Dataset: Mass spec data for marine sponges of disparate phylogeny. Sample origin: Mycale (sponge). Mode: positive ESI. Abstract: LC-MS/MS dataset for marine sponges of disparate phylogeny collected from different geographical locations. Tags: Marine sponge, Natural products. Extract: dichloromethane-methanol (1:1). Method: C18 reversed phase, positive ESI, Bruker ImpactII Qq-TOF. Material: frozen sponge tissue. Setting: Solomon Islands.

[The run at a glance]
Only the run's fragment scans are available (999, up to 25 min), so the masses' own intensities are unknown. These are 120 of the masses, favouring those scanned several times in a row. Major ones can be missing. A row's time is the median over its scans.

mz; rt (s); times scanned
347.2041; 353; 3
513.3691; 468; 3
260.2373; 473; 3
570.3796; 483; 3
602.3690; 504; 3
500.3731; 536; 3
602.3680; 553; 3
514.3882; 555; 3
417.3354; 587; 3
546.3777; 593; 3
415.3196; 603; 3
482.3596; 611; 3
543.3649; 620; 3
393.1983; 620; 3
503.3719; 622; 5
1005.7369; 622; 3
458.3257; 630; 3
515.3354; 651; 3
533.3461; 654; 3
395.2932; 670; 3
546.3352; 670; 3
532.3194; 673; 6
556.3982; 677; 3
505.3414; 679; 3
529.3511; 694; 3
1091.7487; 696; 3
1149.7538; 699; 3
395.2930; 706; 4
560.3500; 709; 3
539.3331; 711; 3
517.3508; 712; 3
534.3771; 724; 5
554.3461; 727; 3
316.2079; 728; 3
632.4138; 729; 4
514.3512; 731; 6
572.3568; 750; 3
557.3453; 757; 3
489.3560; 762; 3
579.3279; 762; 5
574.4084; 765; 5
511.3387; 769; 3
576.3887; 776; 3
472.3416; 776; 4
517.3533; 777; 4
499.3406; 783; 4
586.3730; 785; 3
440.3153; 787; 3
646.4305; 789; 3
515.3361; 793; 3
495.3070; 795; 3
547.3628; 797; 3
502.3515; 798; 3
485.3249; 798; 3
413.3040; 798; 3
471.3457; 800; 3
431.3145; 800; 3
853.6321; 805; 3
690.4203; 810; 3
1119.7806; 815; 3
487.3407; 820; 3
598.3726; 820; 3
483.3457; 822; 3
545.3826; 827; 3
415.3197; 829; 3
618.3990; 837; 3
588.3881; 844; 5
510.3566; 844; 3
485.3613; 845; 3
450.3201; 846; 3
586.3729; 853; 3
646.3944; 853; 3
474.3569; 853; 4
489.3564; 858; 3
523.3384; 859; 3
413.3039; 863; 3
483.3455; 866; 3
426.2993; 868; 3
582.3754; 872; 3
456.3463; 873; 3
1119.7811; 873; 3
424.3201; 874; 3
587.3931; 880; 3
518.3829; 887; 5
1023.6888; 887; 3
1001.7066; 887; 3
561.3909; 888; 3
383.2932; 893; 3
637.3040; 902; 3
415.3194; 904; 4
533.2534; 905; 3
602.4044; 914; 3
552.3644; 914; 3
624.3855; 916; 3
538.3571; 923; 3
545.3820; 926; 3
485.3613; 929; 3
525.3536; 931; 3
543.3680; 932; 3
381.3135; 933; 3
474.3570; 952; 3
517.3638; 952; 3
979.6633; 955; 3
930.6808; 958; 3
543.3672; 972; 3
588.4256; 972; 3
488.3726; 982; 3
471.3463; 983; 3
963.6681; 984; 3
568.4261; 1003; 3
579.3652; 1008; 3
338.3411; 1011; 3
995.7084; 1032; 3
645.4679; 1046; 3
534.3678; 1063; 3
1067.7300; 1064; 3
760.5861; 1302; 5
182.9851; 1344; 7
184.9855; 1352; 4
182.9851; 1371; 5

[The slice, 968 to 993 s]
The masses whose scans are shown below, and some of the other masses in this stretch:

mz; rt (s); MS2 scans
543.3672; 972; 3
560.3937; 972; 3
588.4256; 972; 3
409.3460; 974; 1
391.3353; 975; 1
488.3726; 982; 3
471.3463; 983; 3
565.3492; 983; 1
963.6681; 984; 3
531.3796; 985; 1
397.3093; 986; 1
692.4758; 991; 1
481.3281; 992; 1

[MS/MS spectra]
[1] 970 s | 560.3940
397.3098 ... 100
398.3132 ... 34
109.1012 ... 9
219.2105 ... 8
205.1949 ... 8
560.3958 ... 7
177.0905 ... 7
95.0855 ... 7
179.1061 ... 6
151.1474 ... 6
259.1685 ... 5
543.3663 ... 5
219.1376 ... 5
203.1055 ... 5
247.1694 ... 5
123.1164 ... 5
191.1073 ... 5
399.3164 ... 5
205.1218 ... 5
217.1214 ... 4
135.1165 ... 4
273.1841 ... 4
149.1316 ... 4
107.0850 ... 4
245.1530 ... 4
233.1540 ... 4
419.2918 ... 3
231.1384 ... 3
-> Likely formula C33H50O6 ([M+NH4]+, ion C33H54NO6+). Estimated probability 0.99.
Annotated peaks:
95.0855 C7H11+
109.1012 C8H13+
149.1316 C11H17+
177.0905 C11H13O2+
179.1061 C11H15O2+
191.1073 C12H15O2+
203.1055 C13H15O2+
205.1218 C13H17O2+
217.1214 C14H17O2+
219.1376 C14H19O2+
219.2105 C16H27+
247.1694 C16H23O2+
259.1685 C17H23O2+
273.1841 C18H25O2+
397.3098 C27H41O2+ loss of C6H13NO4
543.3663 C33H51O6+ loss of NH3
560.3958 C33H54NO6+ precursor

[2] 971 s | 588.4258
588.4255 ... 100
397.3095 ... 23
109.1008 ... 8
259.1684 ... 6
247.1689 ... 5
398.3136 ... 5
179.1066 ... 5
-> Ion formula C35H58NO6+; adduct and structure open. Estimated probability 0.98.
Annotated peaks:
109.1008 C8H13+
179.1066 C11H15O2+
247.1689 C16H23O2+
259.1684 C17H23O2+
397.3095 C27H41O2+ loss of C8H17NO4
588.4255 C35H58NO6+ precursor

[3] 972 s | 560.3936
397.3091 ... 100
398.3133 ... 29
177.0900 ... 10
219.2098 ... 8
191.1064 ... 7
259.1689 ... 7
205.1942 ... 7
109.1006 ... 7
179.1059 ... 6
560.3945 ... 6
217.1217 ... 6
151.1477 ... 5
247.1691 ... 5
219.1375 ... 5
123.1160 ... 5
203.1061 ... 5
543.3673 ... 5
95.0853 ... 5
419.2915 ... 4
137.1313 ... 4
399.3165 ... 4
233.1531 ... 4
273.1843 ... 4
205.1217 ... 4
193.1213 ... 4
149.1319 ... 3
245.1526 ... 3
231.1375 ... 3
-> Likely formula C33H50O6 ([M+NH4]+, ion C33H54NO6+). Estimated probability 0.99.
Annotated peaks:
95.0853 C7H11+
109.1006 C8H13+
177.0900 C11H13O2+
179.1059 C11H15O2+
191.1064 C12H15O2+
203.1061 C13H15O2+
217.1217 C14H17O2+
219.1375 C14H19O2+
219.2098 C16H27+
233.1531 C15H21O2+
247.1691 C16H23O2+
259.1689 C17H23O2+
273.1843 C18H25O2+
397.3091 C27H41O2+ loss of C6H13NO4
543.3673 C33H51O6+ loss of NH3
560.3945 C33H54NO6+ precursor

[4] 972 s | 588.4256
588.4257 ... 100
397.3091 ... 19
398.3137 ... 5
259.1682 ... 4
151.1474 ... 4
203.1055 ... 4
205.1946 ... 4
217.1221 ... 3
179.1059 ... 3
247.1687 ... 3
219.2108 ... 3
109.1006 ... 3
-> Ion formula C35H58NO6+; adduct and structure open. Estimated probability 0.98.
Annotated peaks:
109.1006 C8H13+
179.1059 C11H15O2+
203.1055 C13H15O2+
217.1221 C14H17O2+
219.2108 C16H27+
247.1687 C16H23O2+
259.1682 C17H23O2+
397.3091 C27H41O2+ loss of C8H17NO4
588.4257 C35H58NO6+ precursor

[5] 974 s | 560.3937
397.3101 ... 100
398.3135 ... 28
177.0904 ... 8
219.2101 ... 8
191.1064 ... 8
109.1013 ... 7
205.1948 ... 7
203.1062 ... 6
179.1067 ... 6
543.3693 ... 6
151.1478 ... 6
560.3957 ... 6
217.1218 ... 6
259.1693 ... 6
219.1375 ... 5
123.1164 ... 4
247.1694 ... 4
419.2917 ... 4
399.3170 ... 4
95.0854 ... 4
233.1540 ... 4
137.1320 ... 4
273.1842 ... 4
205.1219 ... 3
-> Likely formula C33H50O6 ([M+NH4]+, ion C33H54NO6+). Estimated probability 0.99.
Annotated peaks:
95.0854 C7H11+
109.1013 C8H13+
177.0904 C11H13O2+
179.1067 C11H15O2+
191.1064 C12H15O2+
203.1062 C13H15O2+
217.1218 C14H17O2+
219.1375 C14H19O2+
219.2101 C16H27+
247.1694 C16H23O2+
259.1693 C17H23O2+
397.3101 C27H41O2+ loss of C6H13NO4
543.3693 C33H51O6+ loss of NH3
560.3957 C33H54NO6+ precursor

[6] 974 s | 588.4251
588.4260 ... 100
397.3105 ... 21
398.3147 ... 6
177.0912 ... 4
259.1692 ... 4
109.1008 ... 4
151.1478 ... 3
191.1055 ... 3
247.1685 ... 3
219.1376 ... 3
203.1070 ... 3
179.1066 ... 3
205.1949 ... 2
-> Ion formula C35H58NO6+; adduct and structure open. Estimated probability 0.98.
Annotated peaks:
109.1008 C8H13+
177.0912 C11H13O2+
179.1066 C11H15O2+
191.1055 C12H15O2+
203.1070 C13H15O2+
219.1376 C14H19O2+
247.1685 C16H23O2+
259.1692 C17H23O2+
397.3105 C27H41O2+ loss of C8H17NO4
588.4260 C35H58NO6+ precursor

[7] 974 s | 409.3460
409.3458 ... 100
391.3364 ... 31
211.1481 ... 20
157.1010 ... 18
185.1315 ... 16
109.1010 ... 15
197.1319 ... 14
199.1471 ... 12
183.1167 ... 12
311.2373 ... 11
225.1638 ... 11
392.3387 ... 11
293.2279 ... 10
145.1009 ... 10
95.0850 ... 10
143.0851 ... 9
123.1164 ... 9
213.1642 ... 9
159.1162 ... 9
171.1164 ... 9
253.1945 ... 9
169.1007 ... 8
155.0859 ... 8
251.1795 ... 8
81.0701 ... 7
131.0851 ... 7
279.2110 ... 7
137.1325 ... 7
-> Best ion formula, uncertain: C29H45O+. Estimated probability 0.81.
Annotated peaks:
81.0701 C6H9+
95.0850 C7H11+
109.1010 C8H13+
131.0851 C10H11+
143.0851 C11H11+
145.1009 C11H13+
155.0859 C12H11+
157.1010 C12H13+
159.1162 C12H15+
169.1007 C13H13+
171.1164 C13H15+
183.1167 C14H15+
185.1315 C14H17+
197.1319 C15H17+
199.1471 C15H19+
211.1481 C16H19+ loss of C13H26O
213.1642 C16H21+ loss of C13H24O
225.1638 C17H21+ loss of C12H24O
251.1795 C19H23+ loss of C10H22O
253.1945 C19H25+ loss of C10H20O
279.2110 C21H27+ loss of C8H18O
293.2279 C22H29+ loss of C7H16O
311.2373 C22H31O+ loss of C7H14
391.3364 C29H43+ loss of H2O
409.3458 C29H45O+ precursor

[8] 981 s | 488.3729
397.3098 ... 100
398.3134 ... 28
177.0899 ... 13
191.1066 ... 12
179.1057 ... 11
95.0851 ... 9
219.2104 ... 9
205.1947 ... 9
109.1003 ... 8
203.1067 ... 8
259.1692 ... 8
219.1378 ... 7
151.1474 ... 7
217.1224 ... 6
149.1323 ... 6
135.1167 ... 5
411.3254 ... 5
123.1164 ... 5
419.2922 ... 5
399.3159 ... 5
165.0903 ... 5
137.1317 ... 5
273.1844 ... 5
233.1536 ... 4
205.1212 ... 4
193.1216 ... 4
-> Likely formula C30H46O4 ([M+NH4]+, ion C30H50NO4+). Estimated probability 0.95.
Possible structures for C30H46O4 [M+NH4]+ (probability):
CCC(=O)OC1CC2C3(C)CCCC(C)(CC)C3CCC2(C)C2CCC3=C(C(=O)OC3C)C12C (in silico) 0.14
none of these 0.86
Annotated peaks:
95.0851 C7H11+
109.1003 C8H13+
149.1323 C11H17+
165.0903 C10H13O2+
177.0899 C11H13O2+
179.1057 C11H15O2+
191.1066 C12H15O2+
203.1067 C13H15O2+
205.1212 C13H17O2+
217.1224 C14H17O2+
219.1378 C14H19O2+
219.2104 C16H27+
233.1536 C15H21O2+
259.1692 C17H23O2+
273.1844 C18H25O2+
397.3098 C27H41O2+ loss of C3H9NO2
411.3254 C28H43O2+ loss of C2H7NO2

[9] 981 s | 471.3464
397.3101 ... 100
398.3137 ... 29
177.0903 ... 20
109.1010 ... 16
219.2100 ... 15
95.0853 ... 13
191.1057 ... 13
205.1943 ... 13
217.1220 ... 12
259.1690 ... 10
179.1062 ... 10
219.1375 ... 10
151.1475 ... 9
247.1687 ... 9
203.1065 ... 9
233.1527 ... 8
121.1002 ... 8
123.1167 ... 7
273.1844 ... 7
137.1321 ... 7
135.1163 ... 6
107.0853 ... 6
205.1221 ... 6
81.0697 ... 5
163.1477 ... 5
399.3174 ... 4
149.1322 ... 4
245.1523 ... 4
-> Elutes with scan 8, and together they fit one molecule, C30H46O4, as [M+NH4]+ there and [M+H]+ here. So this ion is probably C30H47O4+.
Possible structures for C30H46O4 [M+H]+ (probability):
CCC(=O)OC1CC2C3(C)CCCC(C)(CC)C3CCC2(C)C2CCC3=C(C(=O)OC3C)C12C (in silico) 0.12
none of these 0.88
Annotated peaks:
81.0697 C6H9+
95.0853 C7H11+
107.0853 C8H11+
109.1010 C8H13+
149.1322 C11H17+
163.1477 C12H19+
177.0903 C11H13O2+
179.1062 C11H15O2+
191.1057 C12H15O2+
203.1065 C13H15O2+
205.1221 C13H17O2+
217.1220 C14H17O2+
219.1375 C14H19O2+
219.2100 C16H27+
233.1527 C15H21O2+
245.1523 C16H21O2+
247.1687 C16H23O2+
259.1690 C17H23O2+
273.1844 C18H25O2+ loss of C12H22O2
397.3101 C27H41O2+ loss of C3H6O2

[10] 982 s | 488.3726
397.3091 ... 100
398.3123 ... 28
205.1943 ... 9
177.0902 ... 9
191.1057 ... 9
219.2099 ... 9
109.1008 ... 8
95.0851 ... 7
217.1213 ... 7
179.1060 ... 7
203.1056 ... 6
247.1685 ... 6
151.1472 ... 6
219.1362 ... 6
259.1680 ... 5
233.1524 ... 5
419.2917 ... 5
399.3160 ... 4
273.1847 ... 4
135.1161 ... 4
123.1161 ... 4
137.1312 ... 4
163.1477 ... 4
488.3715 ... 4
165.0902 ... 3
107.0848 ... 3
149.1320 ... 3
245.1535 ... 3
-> Likely formula C30H46O4 ([M+NH4]+, ion C30H50NO4+). Estimated probability 0.95.
Possible structures for C30H46O4 [M+NH4]+ (probability):
CCC(=O)OC1CC2C3(C)CCCC(C)(CC)C3CCC2(C)C2CCC3=C(C(=O)OC3C)C12C (in silico) 0.14
none of these 0.86
Annotated peaks:
95.0851 C7H11+
109.1008 C8H13+
177.0902 C11H13O2+
179.1060 C11H15O2+
191.1057 C12H15O2+
203.1056 C13H15O2+
217.1213 C14H17O2+
219.1362 C14H19O2+
219.2099 C16H27+
233.1524 C15H21O2+
247.1685 C16H23O2+
259.1680 C17H23O2+
273.1847 C18H25O2+
397.3091 C27H41O2+ loss of C3H9NO2
488.3715 C30H50NO4+ precursor

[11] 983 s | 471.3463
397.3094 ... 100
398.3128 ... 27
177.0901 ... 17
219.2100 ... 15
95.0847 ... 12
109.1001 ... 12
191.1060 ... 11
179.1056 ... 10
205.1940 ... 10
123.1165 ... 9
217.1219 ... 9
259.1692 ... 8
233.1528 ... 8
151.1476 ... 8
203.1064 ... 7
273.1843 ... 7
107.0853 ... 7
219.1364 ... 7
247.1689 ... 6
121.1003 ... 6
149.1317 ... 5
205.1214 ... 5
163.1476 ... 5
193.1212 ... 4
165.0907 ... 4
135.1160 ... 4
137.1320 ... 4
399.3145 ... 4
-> Appears at about the same time as scan 8, and the two masses fit one molecule, C30H46O4, as [M+NH4]+ there and [M+H]+ here. So this ion is probably C30H47O4+.
Possible structures for C30H46O4 [M+H]+ (probability):
CCC(=O)OC1CC2C3(C)CCCC(C)(CC)C3CCC2(C)C2CCC3=C(C(=O)OC3C)C12C (in silico) 0.12
none of these 0.88
Annotated peaks:
95.0847 C7H11+
107.0853 C8H11+
109.1001 C8H13+
149.1317 C11H17+
163.1476 C12H19+
165.0907 C10H13O2+
177.0901 C11H13O2+
179.1056 C11H15O2+
191.1060 C12H15O2+
193.1212 C12H17O2+
203.1064 C13H15O2+
205.1214 C13H17O2+
217.1219 C14H17O2+
219.1364 C14H19O2+
219.2100 C16H27+
233.1528 C15H21O2+
247.1689 C16H23O2+
259.1692 C17H23O2+
273.1843 C18H25O2+ loss of C12H22O2
397.3094 C27H41O2+ loss of C3H6O2

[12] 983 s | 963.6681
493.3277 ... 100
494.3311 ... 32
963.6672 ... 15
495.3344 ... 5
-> Comes out with scan 8, and the two masses fit one molecule, C30H46O4, as [M+NH4]+ there and [2M+Na]+ here. That would make the ion C60H92NaO8+.

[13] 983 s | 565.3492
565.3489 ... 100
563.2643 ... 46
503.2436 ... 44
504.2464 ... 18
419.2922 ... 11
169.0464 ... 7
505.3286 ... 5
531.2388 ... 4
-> Likely formula C33H50O6 ([M+Na]+, ion C33H50NaO6+).

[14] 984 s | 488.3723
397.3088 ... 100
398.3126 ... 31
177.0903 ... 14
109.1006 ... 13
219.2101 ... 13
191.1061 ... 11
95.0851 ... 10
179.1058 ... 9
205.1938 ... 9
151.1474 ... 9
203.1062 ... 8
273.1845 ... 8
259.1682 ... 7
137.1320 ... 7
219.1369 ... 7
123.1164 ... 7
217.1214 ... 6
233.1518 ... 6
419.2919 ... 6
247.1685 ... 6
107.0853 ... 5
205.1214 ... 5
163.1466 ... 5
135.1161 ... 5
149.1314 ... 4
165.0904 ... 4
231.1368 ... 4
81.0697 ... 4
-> Likely formula C30H46O4 ([M+NH4]+, ion C30H50NO4+). Estimated probability 0.96.
Possible structures for C30H46O4 [M+NH4]+ (probability):
CCC(=O)OC1CC2C3(C)CCCC(C)(CC)C3CCC2(C)C2CCC3=C(C(=O)OC3C)C12C (in silico) 0.14
none of these 0.86
Annotated peaks:
95.0851 C7H11+
107.0853 C8H11+
109.1006 C8H13+
149.1314 C11H17+
163.1466 C12H19+
165.0904 C10H13O2+
177.0903 C11H13O2+
179.1058 C11H15O2+
191.1061 C12H15O2+
203.1062 C13H15O2+
205.1214 C13H17O2+
217.1214 C14H17O2+
219.1369 C14H19O2+
219.2101 C16H27+
233.1518 C15H21O2+
247.1685 C16H23O2+
259.1682 C17H23O2+
273.1845 C18H25O2+
397.3088 C27H41O2+ loss of C3H9NO2

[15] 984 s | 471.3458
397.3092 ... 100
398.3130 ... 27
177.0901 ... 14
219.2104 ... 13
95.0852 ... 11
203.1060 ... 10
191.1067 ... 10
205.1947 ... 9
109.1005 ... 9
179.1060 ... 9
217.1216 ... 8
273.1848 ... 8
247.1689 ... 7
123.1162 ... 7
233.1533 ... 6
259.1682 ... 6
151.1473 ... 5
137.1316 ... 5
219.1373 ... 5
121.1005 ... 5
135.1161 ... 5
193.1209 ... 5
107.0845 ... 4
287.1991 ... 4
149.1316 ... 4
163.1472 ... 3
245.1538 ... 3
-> Elutes with scan 8, and together they fit one molecule, C30H46O4, as [M+NH4]+ there and [M+H]+ here. That would make the ion C30H47O4+.
Possible structures for C30H46O4 [M+H]+ (probability):
CCC(=O)OC1CC2C3(C)CCCC(C)(CC)C3CCC2(C)C2CCC3=C(C(=O)OC3C)C12C (in silico) 0.12
none of these 0.88
Annotated peaks:
95.0852 C7H11+
107.0845 C8H11+
109.1005 C8H13+
177.0901 C11H13O2+
179.1060 C11H15O2+
191.1067 C12H15O2+
193.1209 C12H17O2+
203.1060 C13H15O2+
217.1216 C14H17O2+
219.1373 C14H19O2+
219.2104 C16H27+
233.1533 C15H21O2+
247.1689 C16H23O2+
259.1682 C17H23O2+
273.1848 C18H25O2+ loss of C12H22O2
287.1991 C19H27O2+ loss of C11H20O2
397.3092 C27H41O2+ loss of C3H6O2

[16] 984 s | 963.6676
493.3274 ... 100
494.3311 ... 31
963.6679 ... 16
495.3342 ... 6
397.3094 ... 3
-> Appears at about the same time as scan 8, and the two masses fit one molecule, C30H46O4, as [M+NH4]+ there and [2M+Na]+ here. So this ion is probably C60H92NaO8+.

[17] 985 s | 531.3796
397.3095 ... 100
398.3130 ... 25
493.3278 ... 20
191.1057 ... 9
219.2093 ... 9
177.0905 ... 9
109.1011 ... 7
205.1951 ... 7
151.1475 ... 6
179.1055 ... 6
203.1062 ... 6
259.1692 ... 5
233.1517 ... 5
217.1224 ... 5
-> Fragments with one fitting formula: 109.1011 C8H13+. Tentative formulas, best first: C31H51N2O5+, score 0.27.

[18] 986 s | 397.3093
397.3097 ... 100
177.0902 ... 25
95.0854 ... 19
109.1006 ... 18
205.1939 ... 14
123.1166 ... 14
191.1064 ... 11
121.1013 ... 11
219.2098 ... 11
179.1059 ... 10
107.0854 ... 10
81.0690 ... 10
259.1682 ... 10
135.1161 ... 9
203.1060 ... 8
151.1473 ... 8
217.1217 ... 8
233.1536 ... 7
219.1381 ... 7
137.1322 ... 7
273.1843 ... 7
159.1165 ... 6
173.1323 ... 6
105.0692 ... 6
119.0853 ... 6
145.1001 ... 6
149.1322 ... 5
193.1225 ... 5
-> Ion formula C27H41O2+; adduct and structure open. Estimated probability 1.00. Class: Prenol lipids.
Annotated peaks:
81.0690 C6H9+
95.0854 C7H11+
105.0692 C8H9+
107.0854 C8H11+
109.1006 C8H13+
119.0853 C9H11+
145.1001 C11H13+
149.1322 C11H17+
159.1165 C12H15+
173.1323 C13H17+
177.0902 C11H13O2+
179.1059 C11H15O2+
191.1064 C12H15O2+
193.1225 C12H17O2+
203.1060 C13H15O2+ loss of C14H26
217.1217 C14H17O2+ loss of C13H24
219.1381 C14H19O2+ loss of C13H22
219.2098 C16H27+ loss of C11H14O2
233.1536 C15H21O2+ loss of C12H20
259.1682 C17H23O2+ loss of C10H18
273.1843 C18H25O2+ loss of C9H16
397.3097 C27H41O2+ precursor

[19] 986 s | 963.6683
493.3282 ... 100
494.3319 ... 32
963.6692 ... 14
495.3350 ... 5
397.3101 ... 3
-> Elutes with scan 8, and together they fit one molecule, C30H46O4, as [M+NH4]+ there and [2M+Na]+ here. So this ion is probably C60H92NaO8+.

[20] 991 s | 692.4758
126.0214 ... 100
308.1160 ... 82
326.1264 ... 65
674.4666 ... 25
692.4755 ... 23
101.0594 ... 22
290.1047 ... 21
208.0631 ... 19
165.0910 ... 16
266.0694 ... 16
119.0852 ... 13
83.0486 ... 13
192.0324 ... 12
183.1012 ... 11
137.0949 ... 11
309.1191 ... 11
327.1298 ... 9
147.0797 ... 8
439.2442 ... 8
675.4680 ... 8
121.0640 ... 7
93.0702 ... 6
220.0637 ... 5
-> Losses from the precursor: H2O to 674.4666. Tentative formulas, best first: C36H70NO9S+, score 0.60. Top candidate: [M+H]+ of C36H69NO9S. If C36H70NO9S+: assigned ions: 674.4666 C36H68NO8S+, 326.1264 C12H24NO7S+, 308.1160 C12H22NO6S+, 290.1047 C12H20NO5S+, 266.0694 C9H16NO6S+, 220.0637 C8H14NO4S+, 208.0631 C7H14NO4S+, 192.0324 C6H10NO4S+, 183.1012 C10H15O3+, 165.0910 C10H13O2+, 147.0797 C10H11O+, 137.0949 C9H13O+, 126.0214 C2H8NO3S+, 121.0640 C8H9O+, 119.0852 C9H11+, 101.0594 C5H9O2+, 93.0702 C7H9+, 83.0486 C5H7O+.

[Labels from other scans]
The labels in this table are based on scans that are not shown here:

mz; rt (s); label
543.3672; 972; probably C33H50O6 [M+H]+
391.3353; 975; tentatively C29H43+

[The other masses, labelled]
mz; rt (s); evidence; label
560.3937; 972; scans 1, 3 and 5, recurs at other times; probably C33H50O6 [M+NH4]+ (perhaps background, or a peak's tail)
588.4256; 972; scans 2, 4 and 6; C35H58NO6+
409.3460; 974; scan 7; tentatively C29H45O+
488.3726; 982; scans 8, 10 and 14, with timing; probably [M+NH4]+ of the molecule that gives 471.3463 (C30H46O4)
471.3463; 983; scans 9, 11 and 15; probably C30H46O4 [M+H]+
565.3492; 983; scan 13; probably C33H50O6 [M+Na]+
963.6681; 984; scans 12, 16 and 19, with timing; probably [2M+Na]+ of the molecule that gives 471.3463 (C30H46O4)
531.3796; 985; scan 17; unknown
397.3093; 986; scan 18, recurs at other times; C27H41O2+ (perhaps background, or a peak's tail)
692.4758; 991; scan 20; unknown
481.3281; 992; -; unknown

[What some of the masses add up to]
- At 983 s, 3 masses probably come from one molecule, C30H46O4: 471.3463 [M+H]+, 488.3726 [M+NH4]+ and 963.6681 [2M+Na]+.